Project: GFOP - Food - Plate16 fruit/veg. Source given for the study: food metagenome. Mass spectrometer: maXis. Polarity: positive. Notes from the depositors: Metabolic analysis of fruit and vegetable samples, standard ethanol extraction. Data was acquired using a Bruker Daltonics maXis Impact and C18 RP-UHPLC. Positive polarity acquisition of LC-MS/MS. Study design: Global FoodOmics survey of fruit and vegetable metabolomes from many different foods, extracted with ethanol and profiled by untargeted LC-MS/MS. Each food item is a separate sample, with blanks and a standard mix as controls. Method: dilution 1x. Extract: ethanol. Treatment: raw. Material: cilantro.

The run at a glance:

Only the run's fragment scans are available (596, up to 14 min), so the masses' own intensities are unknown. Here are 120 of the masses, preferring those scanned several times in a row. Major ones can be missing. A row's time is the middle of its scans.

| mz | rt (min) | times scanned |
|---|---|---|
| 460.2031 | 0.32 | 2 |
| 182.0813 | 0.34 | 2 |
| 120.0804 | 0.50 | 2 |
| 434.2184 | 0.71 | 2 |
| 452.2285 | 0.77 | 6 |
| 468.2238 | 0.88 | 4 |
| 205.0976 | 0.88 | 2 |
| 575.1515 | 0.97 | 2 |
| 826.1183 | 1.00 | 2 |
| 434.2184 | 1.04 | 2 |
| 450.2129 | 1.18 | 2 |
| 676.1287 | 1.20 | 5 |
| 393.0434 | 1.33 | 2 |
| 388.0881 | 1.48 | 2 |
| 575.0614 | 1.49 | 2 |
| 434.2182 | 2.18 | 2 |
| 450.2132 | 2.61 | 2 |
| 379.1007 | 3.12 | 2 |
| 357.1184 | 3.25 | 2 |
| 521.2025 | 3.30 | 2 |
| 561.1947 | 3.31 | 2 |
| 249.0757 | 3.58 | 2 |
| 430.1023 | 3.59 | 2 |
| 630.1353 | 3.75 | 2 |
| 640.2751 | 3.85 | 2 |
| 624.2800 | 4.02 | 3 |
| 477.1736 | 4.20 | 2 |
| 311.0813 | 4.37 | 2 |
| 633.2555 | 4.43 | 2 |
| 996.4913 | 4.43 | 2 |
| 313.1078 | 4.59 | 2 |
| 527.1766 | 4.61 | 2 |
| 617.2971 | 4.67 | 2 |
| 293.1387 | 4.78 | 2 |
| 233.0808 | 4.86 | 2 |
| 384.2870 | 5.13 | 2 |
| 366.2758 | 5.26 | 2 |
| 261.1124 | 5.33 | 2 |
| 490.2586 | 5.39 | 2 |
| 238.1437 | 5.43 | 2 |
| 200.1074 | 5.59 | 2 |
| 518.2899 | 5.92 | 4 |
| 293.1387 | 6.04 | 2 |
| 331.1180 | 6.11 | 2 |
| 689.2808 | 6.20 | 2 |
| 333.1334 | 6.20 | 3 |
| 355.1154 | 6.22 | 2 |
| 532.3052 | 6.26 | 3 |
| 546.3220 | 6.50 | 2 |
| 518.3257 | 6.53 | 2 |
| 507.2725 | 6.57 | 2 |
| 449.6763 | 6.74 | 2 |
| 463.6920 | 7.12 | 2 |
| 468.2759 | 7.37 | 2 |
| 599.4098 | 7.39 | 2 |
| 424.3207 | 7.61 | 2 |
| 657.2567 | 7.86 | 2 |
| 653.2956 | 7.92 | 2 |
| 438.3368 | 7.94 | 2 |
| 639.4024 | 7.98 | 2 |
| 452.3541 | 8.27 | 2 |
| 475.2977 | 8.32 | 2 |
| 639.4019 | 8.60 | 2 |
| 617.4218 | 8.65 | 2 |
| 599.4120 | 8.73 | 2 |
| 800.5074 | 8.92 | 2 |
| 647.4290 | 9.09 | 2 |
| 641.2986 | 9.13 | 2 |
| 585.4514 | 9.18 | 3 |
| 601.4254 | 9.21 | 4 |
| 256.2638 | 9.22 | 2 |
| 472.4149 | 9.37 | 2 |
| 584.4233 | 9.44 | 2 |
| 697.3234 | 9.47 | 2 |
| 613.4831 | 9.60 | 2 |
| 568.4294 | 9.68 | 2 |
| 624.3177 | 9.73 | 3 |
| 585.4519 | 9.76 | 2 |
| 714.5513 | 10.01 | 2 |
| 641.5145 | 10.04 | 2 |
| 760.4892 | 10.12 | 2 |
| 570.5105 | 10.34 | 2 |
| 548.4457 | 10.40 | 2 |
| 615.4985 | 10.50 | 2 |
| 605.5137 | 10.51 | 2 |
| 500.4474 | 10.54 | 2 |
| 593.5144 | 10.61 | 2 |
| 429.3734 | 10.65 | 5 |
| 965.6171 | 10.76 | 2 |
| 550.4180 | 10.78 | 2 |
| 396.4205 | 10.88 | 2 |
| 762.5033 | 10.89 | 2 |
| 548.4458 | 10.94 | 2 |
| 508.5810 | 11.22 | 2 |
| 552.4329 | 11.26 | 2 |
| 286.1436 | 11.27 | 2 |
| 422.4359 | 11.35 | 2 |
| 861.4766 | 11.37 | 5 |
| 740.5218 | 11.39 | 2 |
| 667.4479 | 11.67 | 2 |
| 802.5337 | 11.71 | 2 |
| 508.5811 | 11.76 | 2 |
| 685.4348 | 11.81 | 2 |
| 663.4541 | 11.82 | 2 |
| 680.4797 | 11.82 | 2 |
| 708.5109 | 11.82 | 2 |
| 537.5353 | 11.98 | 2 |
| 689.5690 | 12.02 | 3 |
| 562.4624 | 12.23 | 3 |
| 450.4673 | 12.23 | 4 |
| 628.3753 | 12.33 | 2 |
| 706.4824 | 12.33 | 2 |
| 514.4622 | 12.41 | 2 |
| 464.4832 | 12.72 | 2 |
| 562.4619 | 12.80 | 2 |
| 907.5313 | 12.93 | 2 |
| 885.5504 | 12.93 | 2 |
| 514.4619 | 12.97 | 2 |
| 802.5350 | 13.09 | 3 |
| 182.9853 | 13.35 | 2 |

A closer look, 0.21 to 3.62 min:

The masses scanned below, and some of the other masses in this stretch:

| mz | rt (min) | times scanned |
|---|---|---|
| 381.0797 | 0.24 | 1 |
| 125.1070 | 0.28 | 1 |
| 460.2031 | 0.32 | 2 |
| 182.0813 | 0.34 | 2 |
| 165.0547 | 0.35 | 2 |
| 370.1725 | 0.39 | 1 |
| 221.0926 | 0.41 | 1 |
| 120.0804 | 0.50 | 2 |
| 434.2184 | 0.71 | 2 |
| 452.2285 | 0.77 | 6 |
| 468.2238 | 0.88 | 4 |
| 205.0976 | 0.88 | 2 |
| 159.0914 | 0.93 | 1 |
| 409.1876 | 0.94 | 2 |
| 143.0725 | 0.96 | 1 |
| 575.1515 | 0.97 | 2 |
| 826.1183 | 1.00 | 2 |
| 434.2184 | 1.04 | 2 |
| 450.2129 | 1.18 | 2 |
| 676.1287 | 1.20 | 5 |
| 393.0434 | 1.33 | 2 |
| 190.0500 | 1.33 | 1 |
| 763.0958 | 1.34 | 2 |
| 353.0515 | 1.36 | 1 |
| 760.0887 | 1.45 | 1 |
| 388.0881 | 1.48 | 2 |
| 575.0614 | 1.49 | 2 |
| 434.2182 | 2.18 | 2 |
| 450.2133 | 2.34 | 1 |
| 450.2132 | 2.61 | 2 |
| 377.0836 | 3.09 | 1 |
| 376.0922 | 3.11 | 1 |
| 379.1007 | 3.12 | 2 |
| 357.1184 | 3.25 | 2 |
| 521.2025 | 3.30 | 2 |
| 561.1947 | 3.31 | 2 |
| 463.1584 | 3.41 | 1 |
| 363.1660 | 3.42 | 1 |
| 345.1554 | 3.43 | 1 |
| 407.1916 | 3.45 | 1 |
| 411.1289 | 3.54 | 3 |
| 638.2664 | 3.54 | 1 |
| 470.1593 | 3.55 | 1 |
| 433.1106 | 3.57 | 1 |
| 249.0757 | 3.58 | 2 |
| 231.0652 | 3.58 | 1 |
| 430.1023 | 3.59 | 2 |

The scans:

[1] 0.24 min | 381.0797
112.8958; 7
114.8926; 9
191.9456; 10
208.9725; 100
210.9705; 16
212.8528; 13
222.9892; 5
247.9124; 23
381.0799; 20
Reads as inorganic or metal-containing ion.

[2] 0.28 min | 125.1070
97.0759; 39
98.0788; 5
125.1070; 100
Ion formula C7H13N2+; adduct and structure open.
Peak formulas, by exact mass:
- 97.0759 C5H9N2+ loss of C2H4
- 125.1070 precursor

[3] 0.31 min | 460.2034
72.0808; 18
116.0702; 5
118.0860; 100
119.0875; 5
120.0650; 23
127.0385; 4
By mass alone: 120.0650 C4H10NO3+, 118.0860 C5H12NO2+, 116.0702 C5H10NO2+, 72.0808 C4H10N+.

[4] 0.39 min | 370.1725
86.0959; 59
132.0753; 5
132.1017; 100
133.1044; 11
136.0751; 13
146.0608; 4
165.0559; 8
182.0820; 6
By mass alone: 132.1017 C6H14NO2+, 86.0959 C5H12N+.

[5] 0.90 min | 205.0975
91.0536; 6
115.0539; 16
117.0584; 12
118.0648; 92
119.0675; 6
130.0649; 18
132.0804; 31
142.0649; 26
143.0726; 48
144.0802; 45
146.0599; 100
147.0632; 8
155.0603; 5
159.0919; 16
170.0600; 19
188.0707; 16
Putatively Tryptophan (C11H12N2O2, [M+H]+): NC(Cc1c[nH]c2ccccc12)C(=O)O.
Peak formulas, by exact mass:
- 91.0536 C7H7+
- 115.0539 C9H7+ loss of C2H6N2O2
- 118.0648 C8H8N+ (*c1c[nH]c2ccccc12)
- 130.0649 C9H8N+ indolylmethyl (quinolinium)
- 132.0804 C9H10N+ (*Cc1c[nH]c2ccccc12)
- 142.0649 C10H8N+ loss of CH5NO2
- 143.0726 C10H9N+•
- 144.0802 C10H10N+ loss of CH3NO2
- 146.0599 C9H8NO+ loss of C2H5NO
- 159.0919 C10H11N2+ tryptophan immonium
- 170.0600 C11H8NO+ loss of H2O + NH3
- 188.0707 C11H10NO2+ loss of NH3

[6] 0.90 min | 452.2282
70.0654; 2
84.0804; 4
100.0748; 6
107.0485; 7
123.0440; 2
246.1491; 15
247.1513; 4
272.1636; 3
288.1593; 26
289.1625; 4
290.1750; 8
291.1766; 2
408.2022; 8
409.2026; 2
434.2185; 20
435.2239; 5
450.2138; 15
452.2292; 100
Likely formula C23H33NO8 ([M+H]+, ion C23H34NO8+).
Peak formulas, by exact mass:
- 70.0654 C4H8N+
- 84.0804 C5H10N+
- 100.0748 C5H10NO+
- 107.0485 C7H7O+
- 123.0440 C7H7O2+
- 246.1491 C15H20NO2+
- 272.1636 C17H22NO2+
- 288.1593 C17H22NO3+
- 290.1750 C17H24NO3+
- 408.2022 C21H30NO7+ loss of C2H4O
- 452.2292 precursor

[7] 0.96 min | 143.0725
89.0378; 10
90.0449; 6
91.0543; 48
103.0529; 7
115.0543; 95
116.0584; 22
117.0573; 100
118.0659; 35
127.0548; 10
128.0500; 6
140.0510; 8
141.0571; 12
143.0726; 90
By mass alone: 115.0543 C9H7+, 91.0543 C7H7+, 89.0378 C7H5+.

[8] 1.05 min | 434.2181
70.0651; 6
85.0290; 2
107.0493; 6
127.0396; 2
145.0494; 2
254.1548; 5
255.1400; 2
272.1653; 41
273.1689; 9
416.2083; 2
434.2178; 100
Mass differences fit C6H10O5 to 272.1653, C6H12O6 to 254.1548. By mass alone: 107.0493 C7H7O+, 70.0651 C4H8N+.

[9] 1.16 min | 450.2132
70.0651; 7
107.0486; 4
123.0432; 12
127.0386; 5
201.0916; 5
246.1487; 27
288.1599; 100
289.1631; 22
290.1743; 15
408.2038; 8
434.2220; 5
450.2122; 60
Likely formula C23H31NO8 ([M+H]+, ion C23H32NO8+).
Peak formulas, by exact mass:
- 70.0651 C4H8N+
- 107.0486 C7H7O+
- 123.0432 C7H7O2+
- 127.0386 C6H7O3+
- 246.1487 C15H20NO2+
- 288.1599 C17H22NO3+
- 290.1743 C17H24NO3+
- 450.2122 precursor

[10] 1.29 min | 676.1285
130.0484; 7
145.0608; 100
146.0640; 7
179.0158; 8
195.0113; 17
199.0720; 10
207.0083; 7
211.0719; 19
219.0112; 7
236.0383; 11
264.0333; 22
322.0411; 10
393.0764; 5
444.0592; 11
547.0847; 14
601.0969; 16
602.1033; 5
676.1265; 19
Mass differences fit C5H7NO3 to 547.0847. By mass alone: 145.0608 C5H9N2O3+.

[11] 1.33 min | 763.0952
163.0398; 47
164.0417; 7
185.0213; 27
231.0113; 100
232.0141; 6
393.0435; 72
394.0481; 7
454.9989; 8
Ion formula C30H28NaO22+; adduct and structure open.
Peak formulas, by exact mass:
- 185.0213 C9H6NaO3+
- 231.0113 C6H8NaO8+

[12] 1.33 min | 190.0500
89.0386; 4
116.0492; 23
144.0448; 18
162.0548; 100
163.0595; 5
Likely Kynurenic acid, O=C(O)c1cc(=O)c2ccccc2[nH]1 (C10H7NO3, [M+H]+). Likely class: Quinolines and derivatives.
Ranked candidates for C10H7NO3 [M+H]+:
- Kynurenic acid, O=C(O)c1cc(=O)c2ccccc2[nH]1, p=0.80
- 8-hydroxy-2-quinolinecarboxylic acid, O=C(O)c1ccc2cccc(O)c2n1, p=0.05
- none of these, p=0.15
Peak formulas, by exact mass:
- 89.0386 C7H5+
- 116.0492 C8H6N+ loss of C2H2O3
- 144.0448 C9H6NO+ loss of CH2O2
- 162.0548 C9H8NO2+ loss of CO

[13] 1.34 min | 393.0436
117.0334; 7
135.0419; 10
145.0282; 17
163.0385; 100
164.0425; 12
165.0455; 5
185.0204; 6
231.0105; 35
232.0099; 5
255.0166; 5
Tentatively 2-O-Caffeoylhydroxycitric acid, O=C(O)CC(O)(C(=O)O)C(OC(=O)C=Cc1ccc(O)c(O)c1)C(=O)O (C15H14O11, [M+Na]+).
Ranked candidates for C15H14O11 [M+Na]+:
- 2-O-Caffeoylhydroxycitric acid, O=C(O)CC(O)(C(=O)O)C(OC(=O)C=Cc1ccc(O)c(O)c1)C(=O)O, p=0.55
- none of these, p=0.45
Peak formulas, by exact mass:
- 117.0334 C8H5O+
- 135.0419 C6H8NaO2+
- 145.0282 C9H5O2+
- 163.0385 C9H7O3+
- 185.0204 C9H6NaO3+
- 231.0105 C6H8NaO8+

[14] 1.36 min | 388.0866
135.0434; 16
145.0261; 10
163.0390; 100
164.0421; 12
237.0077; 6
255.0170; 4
Likely formula C15H14O11 ([M+NH4]+, ion C15H18NO11+). This ion alone may not settle the call.
Peak formulas, by exact mass:
- 135.0434 C8H7O2+
- 163.0390 C9H7O3+

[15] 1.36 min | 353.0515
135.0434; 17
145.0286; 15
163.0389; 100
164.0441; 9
Ion formula probably C15H13O10+.
Peak formulas, by exact mass:
- 135.0434 C8H7O2+
- 145.0286 C9H5O2+
- 163.0389 C9H7O3+

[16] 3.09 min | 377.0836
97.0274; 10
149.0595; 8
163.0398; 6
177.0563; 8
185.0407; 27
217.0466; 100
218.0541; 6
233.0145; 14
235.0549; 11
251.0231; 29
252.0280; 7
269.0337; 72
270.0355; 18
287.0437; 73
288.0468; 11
Ion formula probably C16H18NaO9+. This ion alone may not settle the call. Much of the strong signal is not assigned to this ion.

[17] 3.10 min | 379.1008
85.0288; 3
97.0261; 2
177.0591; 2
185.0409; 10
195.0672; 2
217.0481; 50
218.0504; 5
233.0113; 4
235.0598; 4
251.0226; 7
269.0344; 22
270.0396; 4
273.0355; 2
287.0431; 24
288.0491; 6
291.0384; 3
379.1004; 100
Likely formula C16H20O9 ([M+Na]+, ion C16H20NaO9+).

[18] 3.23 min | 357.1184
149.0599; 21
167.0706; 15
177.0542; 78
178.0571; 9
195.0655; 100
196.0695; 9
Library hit: Gentiopicroside; C16H20O9; [M+H]+; O=C1OCC=C2C1=COC(OC1OC(CO)C(O)C(O)C1O)C2C=C. No standard was run, so an isomer is possible.
Peak formulas, by exact mass:
- 149.0599 C9H9O2+
- 177.0542 C10H9O3+
- 195.0655 C10H11O4+

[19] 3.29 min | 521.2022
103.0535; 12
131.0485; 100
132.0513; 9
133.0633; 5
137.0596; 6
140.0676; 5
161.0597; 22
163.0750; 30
Ion formula C26H33O11+; adduct and structure open.
Peak formulas, by exact mass:
- 103.0535 C8H7+
- 131.0485 C9H7O+
- 137.0596 C8H9O2+
- 161.0597 C10H9O2+
- 163.0750 C10H11O2+

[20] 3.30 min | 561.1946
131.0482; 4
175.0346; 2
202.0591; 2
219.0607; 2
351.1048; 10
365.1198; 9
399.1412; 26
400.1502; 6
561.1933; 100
Likely formula C26H34O12 ([M+Na]+, ion C26H34NaO12+).
Ranked candidates for C26H34O12 [M+Na]+:
- Citrusin A, COc1cc(C=CCO)ccc1OC(CO)C(O)c1ccc(OC2OC(CO)C(O)C(O)C2O)c(OC)c1, p=0.45
- COc1cc(C(O)C(COC2OC(CO)C(O)C(O)C2O)Oc2ccc(C=CCO)cc2OC)ccc1O, p=0.04
- COc1ccc(C=CCO)cc1OC(CO)C(O)c1ccc(OC2OC(CO)C(O)C(O)C2O)c(OC)c1, p=0.03
- none of these, p=0.48
Peak formulas, by exact mass:
- 131.0482 C9H7O+
- 351.1048 C15H20NaO8+
- 365.1198 C16H22NaO8+
- 399.1412 C20H24NaO7+
- 400.1502 C22H24O7+•
- 561.1933 precursor

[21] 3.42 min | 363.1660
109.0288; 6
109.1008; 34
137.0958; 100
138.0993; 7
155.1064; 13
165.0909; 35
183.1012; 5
Ion formula C16H27O9+; adduct and structure open.
Peak formulas, by exact mass:
- 109.0288 C6H5O2+
- 109.1008 C8H13+
- 137.0958 C9H13O+
- 155.1064 C9H15O2+
- 165.0909 C10H13O2+
- 183.1012 C10H15O3+

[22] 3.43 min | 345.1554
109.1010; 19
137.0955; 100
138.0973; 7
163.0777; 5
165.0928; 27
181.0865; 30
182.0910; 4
Ion formula probably C16H25O8+. This ion alone may not settle the call.
Peak formulas, by exact mass:
- 109.1010 C8H13+
- 137.0955 C9H13O+

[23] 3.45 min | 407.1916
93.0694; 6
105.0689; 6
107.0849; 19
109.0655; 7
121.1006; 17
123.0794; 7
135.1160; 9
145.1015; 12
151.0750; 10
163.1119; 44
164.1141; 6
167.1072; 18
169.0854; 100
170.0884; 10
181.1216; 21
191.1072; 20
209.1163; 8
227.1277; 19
Likely formula C18H30O10 ([M+H]+, ion C18H31O10+).
Peak formulas, by exact mass:
- 93.0694 C7H9+
- 105.0689 C8H9+
- 107.0849 C8H11+
- 109.0655 C7H9O+
- 121.1006 C9H13+
- 123.0794 C8H11O+
- 135.1160 C10H15+
- 145.1015 C11H13+
- 151.0750 C9H11O2+
- 163.1119 C11H15O+
- 167.1072 C10H15O2+
- 169.0854 C9H13O3+
- 181.1216 C11H17O2+
- 209.1163 C12H17O3+
- 227.1277 C12H19O4+

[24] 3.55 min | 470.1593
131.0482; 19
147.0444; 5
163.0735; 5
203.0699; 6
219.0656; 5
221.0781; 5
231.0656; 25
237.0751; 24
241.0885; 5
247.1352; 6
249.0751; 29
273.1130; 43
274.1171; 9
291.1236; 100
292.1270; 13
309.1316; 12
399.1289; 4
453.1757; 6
Likely formula C20H27N3O8S ([M+H]+, ion C20H28N3O8S+). Likely class: Carboxylic acids and derivatives. This scan alone may not settle the call.
Ranked candidates for C20H27N3O8S [M+H]+:
- COc1cc(C=CCSCC(NC(=O)CCC(N)C(=O)O)C(=O)NCC(=O)O)ccc1O, p=0.19
- COc1cc(C=CCNC(CCC(=O)NC(CS)C(=O)NCC(=O)O)C(=O)O)ccc1O (in silico), p=0.04
- none of these, p=0.77
Peak formulas, by exact mass:
- 131.0482 C9H7O+
- 147.0444 C9H7O2+
- 203.0699 C12H11O3+
- 219.0656 C12H11O4+
- 231.0656 C13H11O4+
- 237.0751 C12H13O5+
- 241.0885 C12H17O3S+
- 247.1352 C12H23O3S+
- 249.0751 C13H13O5+
- 309.1316 C16H21O6+

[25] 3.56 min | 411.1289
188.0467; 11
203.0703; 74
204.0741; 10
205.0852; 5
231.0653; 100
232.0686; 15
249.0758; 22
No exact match. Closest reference: Tinnevellin glucoside, COc1cc(OC2OC(CO)C(O)C(O)C2O)cc2cc(C)c(C(C)=O)c(O)c12 ([M+H]+ 409.1493), shifted by +1.9793 (+O -CH2). Ion C19H23O10+, neutral C19H22O10. The formula is firmer than the structure.
Peak formulas, by exact mass:
- 188.0467 C11H8O3+•
- 203.0703 C12H11O3+
- 205.0852 C12H13O3+
- 231.0653 C13H11O4+
- 249.0758 C13H13O5+

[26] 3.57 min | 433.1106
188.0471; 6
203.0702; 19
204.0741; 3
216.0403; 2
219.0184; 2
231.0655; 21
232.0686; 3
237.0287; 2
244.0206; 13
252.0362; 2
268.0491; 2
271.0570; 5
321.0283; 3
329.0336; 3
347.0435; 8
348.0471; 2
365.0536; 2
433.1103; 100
Comes out with scan 25, and the two masses fit one molecule, C19H22O10, as [M+H]+ there and [M+Na]+ here. So this ion is probably C19H22NaO10+.
Peak formulas, by exact mass:
- 188.0471 C11H8O3+•
- 203.0702 C12H11O3+
- 231.0655 C13H11O4+
- 244.0206 C9H8O8+•
- 271.0570 C13H12NaO5+
- 433.1103 precursor

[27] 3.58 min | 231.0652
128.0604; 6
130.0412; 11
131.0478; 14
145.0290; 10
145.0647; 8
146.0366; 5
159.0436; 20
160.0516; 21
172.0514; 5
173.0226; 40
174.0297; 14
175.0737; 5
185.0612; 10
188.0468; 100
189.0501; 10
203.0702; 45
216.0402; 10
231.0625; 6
Ion formula C13H11O4+; adduct and structure open.
Peak formulas, by exact mass:
- 130.0412 C9H6O+•
- 145.0290 C9H5O2+ loss of C4H6O2
- 145.0647 C10H9O+ loss of C3H2O3
- 159.0436 C10H7O2+ loss of C3H4O2
- 160.0516 C10H8O2+•
- 188.0468 C11H8O3+•
- 203.0702 C12H11O3+ loss of CO
- 231.0625 precursor

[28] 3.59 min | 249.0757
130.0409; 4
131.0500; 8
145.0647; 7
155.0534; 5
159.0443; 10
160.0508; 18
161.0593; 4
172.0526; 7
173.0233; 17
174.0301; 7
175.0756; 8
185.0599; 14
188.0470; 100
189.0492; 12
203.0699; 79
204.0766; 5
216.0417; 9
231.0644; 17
Ion formula C13H13O5+; adduct and structure open.
Peak formulas, by exact mass:
- 145.0647 C10H9O+
- 159.0443 C10H7O2+ loss of C3H6O3
- 160.0508 C10H8O2+•
- 161.0593 C10H9O2+ loss of C3H4O3
- 175.0756 C11H11O2+ loss of C2H2O3
- 185.0599 C12H9O2+ loss of CH2O2 + H2O
- 188.0470 C11H8O3+•
- 203.0699 C12H11O3+ loss of CH2O2
- 231.0644 C13H11O4+ loss of H2O

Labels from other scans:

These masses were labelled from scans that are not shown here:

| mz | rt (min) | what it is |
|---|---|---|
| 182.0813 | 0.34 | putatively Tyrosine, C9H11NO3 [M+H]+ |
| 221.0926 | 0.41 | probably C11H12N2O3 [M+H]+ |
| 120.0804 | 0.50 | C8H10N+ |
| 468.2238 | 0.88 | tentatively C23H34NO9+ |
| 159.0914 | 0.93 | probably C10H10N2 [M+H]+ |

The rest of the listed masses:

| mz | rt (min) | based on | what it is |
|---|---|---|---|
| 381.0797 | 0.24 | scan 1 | probably an inorganic or metal-containing ion |
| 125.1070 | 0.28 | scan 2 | C7H13N2+ |
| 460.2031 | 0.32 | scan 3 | unknown |
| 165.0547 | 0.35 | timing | probably [M+H-NH3]+ of the molecule that gives 182.0813 (putatively Tyrosine) |
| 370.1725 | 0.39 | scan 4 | unknown |
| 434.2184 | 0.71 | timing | probably [M+H-H2O]+ of the molecule that gives 452.2285 (C23H33NO8) |
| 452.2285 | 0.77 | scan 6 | probably C23H33NO8 [M+H]+ |
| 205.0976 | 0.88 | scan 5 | putatively Tryptophan, C11H12N2O2 [M+H]+ |
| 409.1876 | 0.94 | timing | probably [2M+H]+ of the molecule that gives 205.0976 (putatively Tryptophan) |
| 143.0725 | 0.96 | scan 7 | unknown |
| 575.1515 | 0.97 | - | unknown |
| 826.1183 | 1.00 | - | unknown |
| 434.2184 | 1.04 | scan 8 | unknown |
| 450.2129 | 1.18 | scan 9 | probably C23H31NO8 [M+H]+ |
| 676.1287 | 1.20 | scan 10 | unknown |
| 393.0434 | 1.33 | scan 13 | tentatively 2-O-Caffeoylhydroxycitric acid, C15H14O11 [M+Na]+ |
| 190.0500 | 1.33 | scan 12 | likely Kynurenic acid, C10H7NO3 [M+H]+ |
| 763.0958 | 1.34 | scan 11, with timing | probably [2M+Na]+ of the molecule that gives 393.0434 (tentatively 2-O-Caffeoylhydroxycitric acid) |
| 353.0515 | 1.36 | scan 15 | tentatively C15H13O10+ |
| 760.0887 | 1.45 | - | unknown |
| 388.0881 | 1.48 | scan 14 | probably C15H14O11 [M+NH4]+ |
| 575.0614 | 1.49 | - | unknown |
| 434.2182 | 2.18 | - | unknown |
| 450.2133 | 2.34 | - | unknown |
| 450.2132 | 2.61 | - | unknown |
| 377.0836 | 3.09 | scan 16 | tentatively C16H18NaO9+ (the spectrum may be mixed) |
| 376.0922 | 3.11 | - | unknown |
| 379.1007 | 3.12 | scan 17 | probably C16H20O9 [M+Na]+ |
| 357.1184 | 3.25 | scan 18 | putatively Gentiopicroside or an isomer, C16H20O9 [M+H]+ |
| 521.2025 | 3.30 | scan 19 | C26H33O11+ |
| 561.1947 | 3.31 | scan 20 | probably C26H34O12 [M+Na]+ |
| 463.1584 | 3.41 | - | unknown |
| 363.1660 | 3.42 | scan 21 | C16H27O9+ |
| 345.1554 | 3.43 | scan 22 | tentatively C16H25O8+ |
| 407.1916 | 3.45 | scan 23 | probably C18H30O10 [M+H]+ |
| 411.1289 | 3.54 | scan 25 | probably C19H22O10 [M+H]+ |
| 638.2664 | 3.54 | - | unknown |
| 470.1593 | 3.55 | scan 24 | probably C20H27N3O8S [M+H]+ |
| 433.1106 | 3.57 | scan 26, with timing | probably [M+Na]+ of the molecule that gives 411.1289 (C19H22O10) |
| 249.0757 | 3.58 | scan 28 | C13H13O5+ |
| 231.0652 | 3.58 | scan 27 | C13H11O4+ |
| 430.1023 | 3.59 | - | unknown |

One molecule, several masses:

- At 0.34 min, 2 masses probably come from one molecule, putatively Tyrosine (C9H11NO3): 182.0813 [M+H]+ and 165.0547 [M+H-NH3]+.
- At 0.77 min, 2 masses probably come from one molecule, C23H33NO8: 452.2285 [M+H]+ and 434.2184 [M+H-H2O]+.
- At 0.88 min, 2 masses probably come from one molecule, putatively Tryptophan (C11H12N2O2): 205.0976 [M+H]+ and 409.1876 [2M+H]+.
- At 1.33 min, 2 masses probably come from one molecule, tentatively 2-O-Caffeoylhydroxycitric acid (C15H14O11): 393.0434 [M+Na]+ and 763.0958 [2M+Na]+.
- At 3.54 min, 2 masses probably come from one molecule, C19H22O10: 411.1289 [M+H]+ and 433.1106 [M+Na]+.